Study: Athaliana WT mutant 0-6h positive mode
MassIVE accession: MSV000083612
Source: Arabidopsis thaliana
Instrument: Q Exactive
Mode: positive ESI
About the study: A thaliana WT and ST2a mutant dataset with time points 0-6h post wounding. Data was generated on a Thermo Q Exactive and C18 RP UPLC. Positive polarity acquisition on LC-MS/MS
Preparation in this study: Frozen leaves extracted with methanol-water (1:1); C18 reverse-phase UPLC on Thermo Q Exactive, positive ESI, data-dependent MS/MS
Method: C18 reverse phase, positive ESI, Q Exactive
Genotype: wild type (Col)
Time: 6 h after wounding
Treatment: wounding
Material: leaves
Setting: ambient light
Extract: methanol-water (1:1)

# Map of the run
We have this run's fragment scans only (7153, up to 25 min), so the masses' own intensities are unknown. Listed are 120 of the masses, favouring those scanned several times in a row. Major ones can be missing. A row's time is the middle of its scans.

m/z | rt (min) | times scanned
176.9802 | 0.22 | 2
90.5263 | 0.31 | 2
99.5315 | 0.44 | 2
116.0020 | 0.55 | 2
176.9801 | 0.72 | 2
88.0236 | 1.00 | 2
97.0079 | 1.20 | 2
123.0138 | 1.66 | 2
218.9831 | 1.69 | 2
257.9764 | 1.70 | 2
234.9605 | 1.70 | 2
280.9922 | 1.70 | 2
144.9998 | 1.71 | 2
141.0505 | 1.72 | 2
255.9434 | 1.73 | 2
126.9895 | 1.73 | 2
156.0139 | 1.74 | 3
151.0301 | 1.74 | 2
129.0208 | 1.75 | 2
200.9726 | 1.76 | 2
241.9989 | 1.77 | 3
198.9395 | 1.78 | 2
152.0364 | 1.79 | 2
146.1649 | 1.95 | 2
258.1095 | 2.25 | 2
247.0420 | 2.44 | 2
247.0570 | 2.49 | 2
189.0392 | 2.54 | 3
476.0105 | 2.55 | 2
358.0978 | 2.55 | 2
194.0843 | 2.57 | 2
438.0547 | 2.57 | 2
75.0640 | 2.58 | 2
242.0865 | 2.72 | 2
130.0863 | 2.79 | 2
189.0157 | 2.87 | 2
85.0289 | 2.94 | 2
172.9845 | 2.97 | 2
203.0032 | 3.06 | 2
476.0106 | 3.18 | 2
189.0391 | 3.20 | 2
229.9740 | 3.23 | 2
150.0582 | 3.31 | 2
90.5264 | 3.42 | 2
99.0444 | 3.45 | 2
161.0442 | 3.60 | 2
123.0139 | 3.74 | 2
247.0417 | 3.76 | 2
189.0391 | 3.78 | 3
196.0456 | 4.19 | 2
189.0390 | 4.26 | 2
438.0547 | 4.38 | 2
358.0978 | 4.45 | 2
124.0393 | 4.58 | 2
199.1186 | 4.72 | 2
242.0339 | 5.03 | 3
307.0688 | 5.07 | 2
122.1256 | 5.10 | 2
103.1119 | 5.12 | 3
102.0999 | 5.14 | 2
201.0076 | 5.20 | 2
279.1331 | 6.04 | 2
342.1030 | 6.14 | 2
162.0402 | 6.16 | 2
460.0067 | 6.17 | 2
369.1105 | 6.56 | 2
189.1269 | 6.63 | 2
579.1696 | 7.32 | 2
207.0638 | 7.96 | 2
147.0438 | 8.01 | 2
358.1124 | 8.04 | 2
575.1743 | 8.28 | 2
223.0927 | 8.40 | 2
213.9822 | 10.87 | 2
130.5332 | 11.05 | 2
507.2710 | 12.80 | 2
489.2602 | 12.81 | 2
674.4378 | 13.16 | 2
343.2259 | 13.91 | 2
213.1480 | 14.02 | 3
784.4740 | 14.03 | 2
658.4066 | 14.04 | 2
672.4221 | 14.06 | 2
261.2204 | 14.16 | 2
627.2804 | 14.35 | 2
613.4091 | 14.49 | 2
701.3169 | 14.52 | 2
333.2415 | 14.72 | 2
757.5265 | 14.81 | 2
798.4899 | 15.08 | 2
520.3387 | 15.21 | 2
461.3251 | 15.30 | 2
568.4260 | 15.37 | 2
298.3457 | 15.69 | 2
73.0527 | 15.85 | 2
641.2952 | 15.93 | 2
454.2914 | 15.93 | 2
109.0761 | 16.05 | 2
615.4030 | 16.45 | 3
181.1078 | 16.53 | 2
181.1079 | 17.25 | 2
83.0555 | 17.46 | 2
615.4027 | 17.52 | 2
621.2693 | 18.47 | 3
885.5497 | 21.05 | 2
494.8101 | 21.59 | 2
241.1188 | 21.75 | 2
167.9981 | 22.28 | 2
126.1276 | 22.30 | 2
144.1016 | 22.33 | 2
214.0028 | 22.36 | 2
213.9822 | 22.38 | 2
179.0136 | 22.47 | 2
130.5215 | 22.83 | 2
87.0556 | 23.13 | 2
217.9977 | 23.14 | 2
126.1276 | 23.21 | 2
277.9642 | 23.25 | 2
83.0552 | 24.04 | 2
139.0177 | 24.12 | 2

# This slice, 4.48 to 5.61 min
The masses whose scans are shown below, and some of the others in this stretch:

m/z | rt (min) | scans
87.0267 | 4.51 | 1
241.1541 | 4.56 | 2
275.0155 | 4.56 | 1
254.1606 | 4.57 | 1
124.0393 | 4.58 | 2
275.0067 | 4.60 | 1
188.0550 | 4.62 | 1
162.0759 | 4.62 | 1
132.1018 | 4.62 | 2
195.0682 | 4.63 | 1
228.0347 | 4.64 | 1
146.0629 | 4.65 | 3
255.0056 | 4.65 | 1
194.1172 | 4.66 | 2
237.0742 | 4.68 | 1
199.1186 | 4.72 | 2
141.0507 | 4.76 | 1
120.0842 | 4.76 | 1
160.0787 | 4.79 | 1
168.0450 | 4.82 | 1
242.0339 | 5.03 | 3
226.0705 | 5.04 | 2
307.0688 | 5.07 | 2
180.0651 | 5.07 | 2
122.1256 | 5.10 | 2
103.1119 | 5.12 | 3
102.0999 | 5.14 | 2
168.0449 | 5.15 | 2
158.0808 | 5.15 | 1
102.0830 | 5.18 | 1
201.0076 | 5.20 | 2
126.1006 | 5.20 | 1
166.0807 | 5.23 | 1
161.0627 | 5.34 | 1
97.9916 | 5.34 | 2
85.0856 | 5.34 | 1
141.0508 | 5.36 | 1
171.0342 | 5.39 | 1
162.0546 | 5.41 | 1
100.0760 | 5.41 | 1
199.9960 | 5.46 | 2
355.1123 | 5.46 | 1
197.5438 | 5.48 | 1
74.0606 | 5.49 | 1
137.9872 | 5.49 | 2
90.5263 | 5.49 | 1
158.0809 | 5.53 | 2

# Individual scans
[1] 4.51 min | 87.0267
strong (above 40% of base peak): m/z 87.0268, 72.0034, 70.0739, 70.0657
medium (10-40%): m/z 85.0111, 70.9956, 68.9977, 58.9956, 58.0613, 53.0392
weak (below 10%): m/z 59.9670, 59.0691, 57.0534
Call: Losses from the precursor: C2H4 to 58.9956, H2S to 53.0392. Small ions: 53.0392 C4H5+. Formula: undetermined. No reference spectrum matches.

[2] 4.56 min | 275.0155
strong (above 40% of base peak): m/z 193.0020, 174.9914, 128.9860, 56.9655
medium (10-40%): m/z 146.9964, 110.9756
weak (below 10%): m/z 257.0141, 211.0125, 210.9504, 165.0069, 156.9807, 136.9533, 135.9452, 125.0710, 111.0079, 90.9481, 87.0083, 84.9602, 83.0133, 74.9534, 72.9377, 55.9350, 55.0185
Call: Reads as calcium adduct ion (CaC4H13NO10+). (p = 0.76)

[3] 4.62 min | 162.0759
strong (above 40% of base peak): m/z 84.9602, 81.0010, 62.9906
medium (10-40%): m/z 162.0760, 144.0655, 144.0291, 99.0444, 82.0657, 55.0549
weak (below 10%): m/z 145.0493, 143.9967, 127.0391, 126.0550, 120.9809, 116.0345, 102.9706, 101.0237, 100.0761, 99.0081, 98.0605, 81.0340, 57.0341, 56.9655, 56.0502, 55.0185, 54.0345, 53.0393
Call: Losses from the precursor: H2O to 144.0655. Likely formula C6H11NO4 ([M+H]+, ion C6H12NO4+). Some main peaks are unassigned, so the spectrum may be mixed.

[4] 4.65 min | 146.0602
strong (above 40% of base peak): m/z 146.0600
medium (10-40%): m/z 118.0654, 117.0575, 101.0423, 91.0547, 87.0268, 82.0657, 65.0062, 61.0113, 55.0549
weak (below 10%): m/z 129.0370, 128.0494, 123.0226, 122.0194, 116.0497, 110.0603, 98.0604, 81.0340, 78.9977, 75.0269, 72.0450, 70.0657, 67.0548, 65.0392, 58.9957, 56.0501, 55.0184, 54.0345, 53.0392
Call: Losses from the precursor: CO to 118.0654. Ion formula probably C9H8NO+.

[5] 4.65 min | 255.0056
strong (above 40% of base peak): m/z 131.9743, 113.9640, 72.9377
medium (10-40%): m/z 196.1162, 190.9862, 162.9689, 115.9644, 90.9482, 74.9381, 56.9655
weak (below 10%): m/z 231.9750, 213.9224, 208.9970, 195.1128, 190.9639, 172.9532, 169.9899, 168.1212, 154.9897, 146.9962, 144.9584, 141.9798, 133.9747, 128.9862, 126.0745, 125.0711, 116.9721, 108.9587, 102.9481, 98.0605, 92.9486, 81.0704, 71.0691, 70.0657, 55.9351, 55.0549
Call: Likely inorganic or metal-containing ion. (p = 0.80)

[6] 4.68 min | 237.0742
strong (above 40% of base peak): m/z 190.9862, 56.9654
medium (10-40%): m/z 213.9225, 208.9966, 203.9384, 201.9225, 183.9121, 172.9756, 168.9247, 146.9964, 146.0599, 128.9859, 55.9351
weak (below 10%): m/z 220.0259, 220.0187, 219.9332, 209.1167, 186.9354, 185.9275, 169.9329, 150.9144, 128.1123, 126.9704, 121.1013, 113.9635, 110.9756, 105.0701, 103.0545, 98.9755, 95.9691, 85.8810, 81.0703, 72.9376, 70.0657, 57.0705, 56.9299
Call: The ion is C8H14KN4O2+. Another ion of the same compound would help confirm this. Some main peaks are unassigned, so the spectrum may be mixed.

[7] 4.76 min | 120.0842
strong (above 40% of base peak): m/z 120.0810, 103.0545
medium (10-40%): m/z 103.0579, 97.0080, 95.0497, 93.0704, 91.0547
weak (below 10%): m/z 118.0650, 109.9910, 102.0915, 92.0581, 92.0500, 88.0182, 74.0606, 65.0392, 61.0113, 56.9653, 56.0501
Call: Losses from the precursor: NH3 to 103.0579, C3H9N to 61.0113. Formula: undetermined. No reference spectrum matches.

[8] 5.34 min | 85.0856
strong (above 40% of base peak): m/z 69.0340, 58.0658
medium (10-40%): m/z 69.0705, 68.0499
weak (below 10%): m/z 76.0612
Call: Formula: undetermined. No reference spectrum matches.

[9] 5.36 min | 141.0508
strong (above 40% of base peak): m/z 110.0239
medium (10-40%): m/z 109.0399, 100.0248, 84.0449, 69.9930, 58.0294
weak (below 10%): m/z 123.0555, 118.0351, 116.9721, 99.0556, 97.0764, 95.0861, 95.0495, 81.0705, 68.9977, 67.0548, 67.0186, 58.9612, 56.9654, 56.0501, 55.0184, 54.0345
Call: Formula: undetermined. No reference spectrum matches.

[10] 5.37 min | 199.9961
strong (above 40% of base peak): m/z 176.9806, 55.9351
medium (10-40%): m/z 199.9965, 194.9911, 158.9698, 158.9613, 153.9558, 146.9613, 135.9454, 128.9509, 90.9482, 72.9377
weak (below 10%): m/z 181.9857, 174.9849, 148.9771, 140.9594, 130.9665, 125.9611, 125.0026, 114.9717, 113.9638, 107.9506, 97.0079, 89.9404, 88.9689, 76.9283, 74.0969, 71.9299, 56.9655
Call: Likely inorganic or metal-containing ion. (p = 0.80)

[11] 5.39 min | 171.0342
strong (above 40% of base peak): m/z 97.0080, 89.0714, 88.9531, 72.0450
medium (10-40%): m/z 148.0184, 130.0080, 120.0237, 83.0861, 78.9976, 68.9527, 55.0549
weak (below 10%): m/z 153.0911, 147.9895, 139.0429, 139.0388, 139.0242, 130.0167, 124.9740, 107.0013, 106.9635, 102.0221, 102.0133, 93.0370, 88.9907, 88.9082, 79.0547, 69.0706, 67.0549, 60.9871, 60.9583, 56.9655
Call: Small ions: 55.0549 C4H7+. Formula: undetermined. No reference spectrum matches.

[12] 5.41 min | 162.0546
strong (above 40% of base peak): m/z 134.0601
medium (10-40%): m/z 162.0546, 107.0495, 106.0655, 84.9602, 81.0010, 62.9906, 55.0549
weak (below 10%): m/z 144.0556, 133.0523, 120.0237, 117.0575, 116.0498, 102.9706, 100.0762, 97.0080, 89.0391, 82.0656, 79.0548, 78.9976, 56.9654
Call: Losses from the precursor: CO to 134.0601. Likely formula C9H7NO2 ([M+H]+, ion C9H8NO2+). (p = 0.86). Likely class: Indoles and derivatives.
Structure candidates for C9H7NO2 [M+H]+, most likely first:
5-hydroxy-1H-indole-3-carbaldehyde, O=Cc1c[nH]c2ccc(O)cc12, p=10%
6-hydroxy-1H-indole-3-carbaldehyde, O=Cc1c[nH]c2cc(O)ccc12, p=6%
other, p=84%

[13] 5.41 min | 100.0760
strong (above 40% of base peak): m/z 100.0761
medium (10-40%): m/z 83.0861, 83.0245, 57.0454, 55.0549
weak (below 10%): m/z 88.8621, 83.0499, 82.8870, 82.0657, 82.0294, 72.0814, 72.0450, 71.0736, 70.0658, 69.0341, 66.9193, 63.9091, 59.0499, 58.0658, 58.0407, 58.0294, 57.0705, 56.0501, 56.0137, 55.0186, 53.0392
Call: Losses from the precursor: CO to 72.0814, C2H2O to 58.0658, C3H6 to 58.0294, CH3NO to 55.0549. Ion formula probably C5H10NO+.

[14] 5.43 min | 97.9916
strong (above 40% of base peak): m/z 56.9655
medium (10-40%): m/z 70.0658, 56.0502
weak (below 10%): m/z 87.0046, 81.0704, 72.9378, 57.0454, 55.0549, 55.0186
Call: Formula: undetermined. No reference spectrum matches.

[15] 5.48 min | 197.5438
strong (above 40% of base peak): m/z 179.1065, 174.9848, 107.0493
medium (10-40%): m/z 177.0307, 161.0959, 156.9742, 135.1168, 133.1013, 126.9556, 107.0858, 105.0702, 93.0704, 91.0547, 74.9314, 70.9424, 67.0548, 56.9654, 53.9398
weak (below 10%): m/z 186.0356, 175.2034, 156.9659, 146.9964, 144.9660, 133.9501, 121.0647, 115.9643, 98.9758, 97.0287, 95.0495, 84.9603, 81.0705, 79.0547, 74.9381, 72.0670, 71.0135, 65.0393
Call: Formula: undetermined. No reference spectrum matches.

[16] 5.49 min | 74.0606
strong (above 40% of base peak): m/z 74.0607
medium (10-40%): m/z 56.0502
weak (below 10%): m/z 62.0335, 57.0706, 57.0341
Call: Losses from the precursor: NH3 to 57.0341, H2O to 56.0502. Ion formula probably C3H8NO+. (p = 0.89).
Structure candidates for C3H7NO [M+H]+, most likely first:
2-aminoprop-2-en-1-ol, C=C(N)CO, p=15%
N-Methylacetamide, CNC(C)=O, p=11%
Propanamide, CCC(N)=O, p=9%
3-aminoprop-2-en-1-ol, NC=CCO, p=8%
Aminoacetone, CC(=O)CN, p=7%
other, p=50%

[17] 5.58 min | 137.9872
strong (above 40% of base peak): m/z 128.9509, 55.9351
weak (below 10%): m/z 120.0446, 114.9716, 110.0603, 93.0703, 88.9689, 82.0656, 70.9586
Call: Likely inorganic or metal-containing ion. (p = 0.80)

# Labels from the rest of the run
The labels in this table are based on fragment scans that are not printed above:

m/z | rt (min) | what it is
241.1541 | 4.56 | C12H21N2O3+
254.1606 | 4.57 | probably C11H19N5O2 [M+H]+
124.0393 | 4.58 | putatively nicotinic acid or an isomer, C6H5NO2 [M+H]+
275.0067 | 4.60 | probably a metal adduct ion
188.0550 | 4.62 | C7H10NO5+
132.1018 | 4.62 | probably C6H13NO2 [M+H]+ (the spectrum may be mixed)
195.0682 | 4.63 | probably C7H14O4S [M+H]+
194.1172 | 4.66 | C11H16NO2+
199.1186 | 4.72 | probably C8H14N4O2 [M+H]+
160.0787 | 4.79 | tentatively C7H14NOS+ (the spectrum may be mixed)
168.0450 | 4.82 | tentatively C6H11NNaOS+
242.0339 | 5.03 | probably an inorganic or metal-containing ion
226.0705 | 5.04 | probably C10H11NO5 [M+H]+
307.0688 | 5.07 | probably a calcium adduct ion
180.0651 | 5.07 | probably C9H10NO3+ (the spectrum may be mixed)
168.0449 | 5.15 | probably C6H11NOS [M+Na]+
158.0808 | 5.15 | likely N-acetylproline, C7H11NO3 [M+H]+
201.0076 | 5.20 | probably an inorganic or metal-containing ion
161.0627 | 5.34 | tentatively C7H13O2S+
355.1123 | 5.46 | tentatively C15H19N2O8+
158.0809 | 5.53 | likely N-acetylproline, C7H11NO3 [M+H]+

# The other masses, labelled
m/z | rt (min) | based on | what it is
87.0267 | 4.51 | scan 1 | unlabelled
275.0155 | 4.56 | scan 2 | probably a calcium adduct ion
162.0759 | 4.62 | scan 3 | probably C6H11NO4 [M+H]+ (the spectrum may be mixed)
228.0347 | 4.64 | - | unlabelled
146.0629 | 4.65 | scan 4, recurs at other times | tentatively C9H8NO+ (perhaps background, or a peak's tail)
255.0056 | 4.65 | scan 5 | probably an inorganic or metal-containing ion
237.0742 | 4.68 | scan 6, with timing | probably [M+K]+ of the molecule that gives 199.1186 (C8H14N4O2)
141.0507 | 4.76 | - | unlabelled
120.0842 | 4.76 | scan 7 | unlabelled
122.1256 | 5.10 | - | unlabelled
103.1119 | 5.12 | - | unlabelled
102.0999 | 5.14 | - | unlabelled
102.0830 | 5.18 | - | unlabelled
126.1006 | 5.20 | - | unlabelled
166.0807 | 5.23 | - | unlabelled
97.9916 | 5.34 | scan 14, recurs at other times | unlabelled (perhaps background, or a peak's tail)
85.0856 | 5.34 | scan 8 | unlabelled
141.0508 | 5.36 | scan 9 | unlabelled
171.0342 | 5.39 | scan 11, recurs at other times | unlabelled (perhaps background, or a peak's tail)
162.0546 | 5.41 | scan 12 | probably C9H7NO2 [M+H]+
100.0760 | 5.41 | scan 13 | tentatively C5H10NO+
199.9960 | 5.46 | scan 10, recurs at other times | probably an inorganic or metal-containing ion (perhaps background, or a peak's tail)
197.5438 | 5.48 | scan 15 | unlabelled
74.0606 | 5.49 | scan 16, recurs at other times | tentatively C3H8NO+ (perhaps background, or a peak's tail)
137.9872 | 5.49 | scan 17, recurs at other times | probably an inorganic or metal-containing ion (perhaps background, or a peak's tail)
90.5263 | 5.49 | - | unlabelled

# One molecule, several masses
- At 4.72 min, 2 masses probably come from one molecule, C8H14N4O2: 199.1186 [M+H]+ and 237.0742 [M+K]+.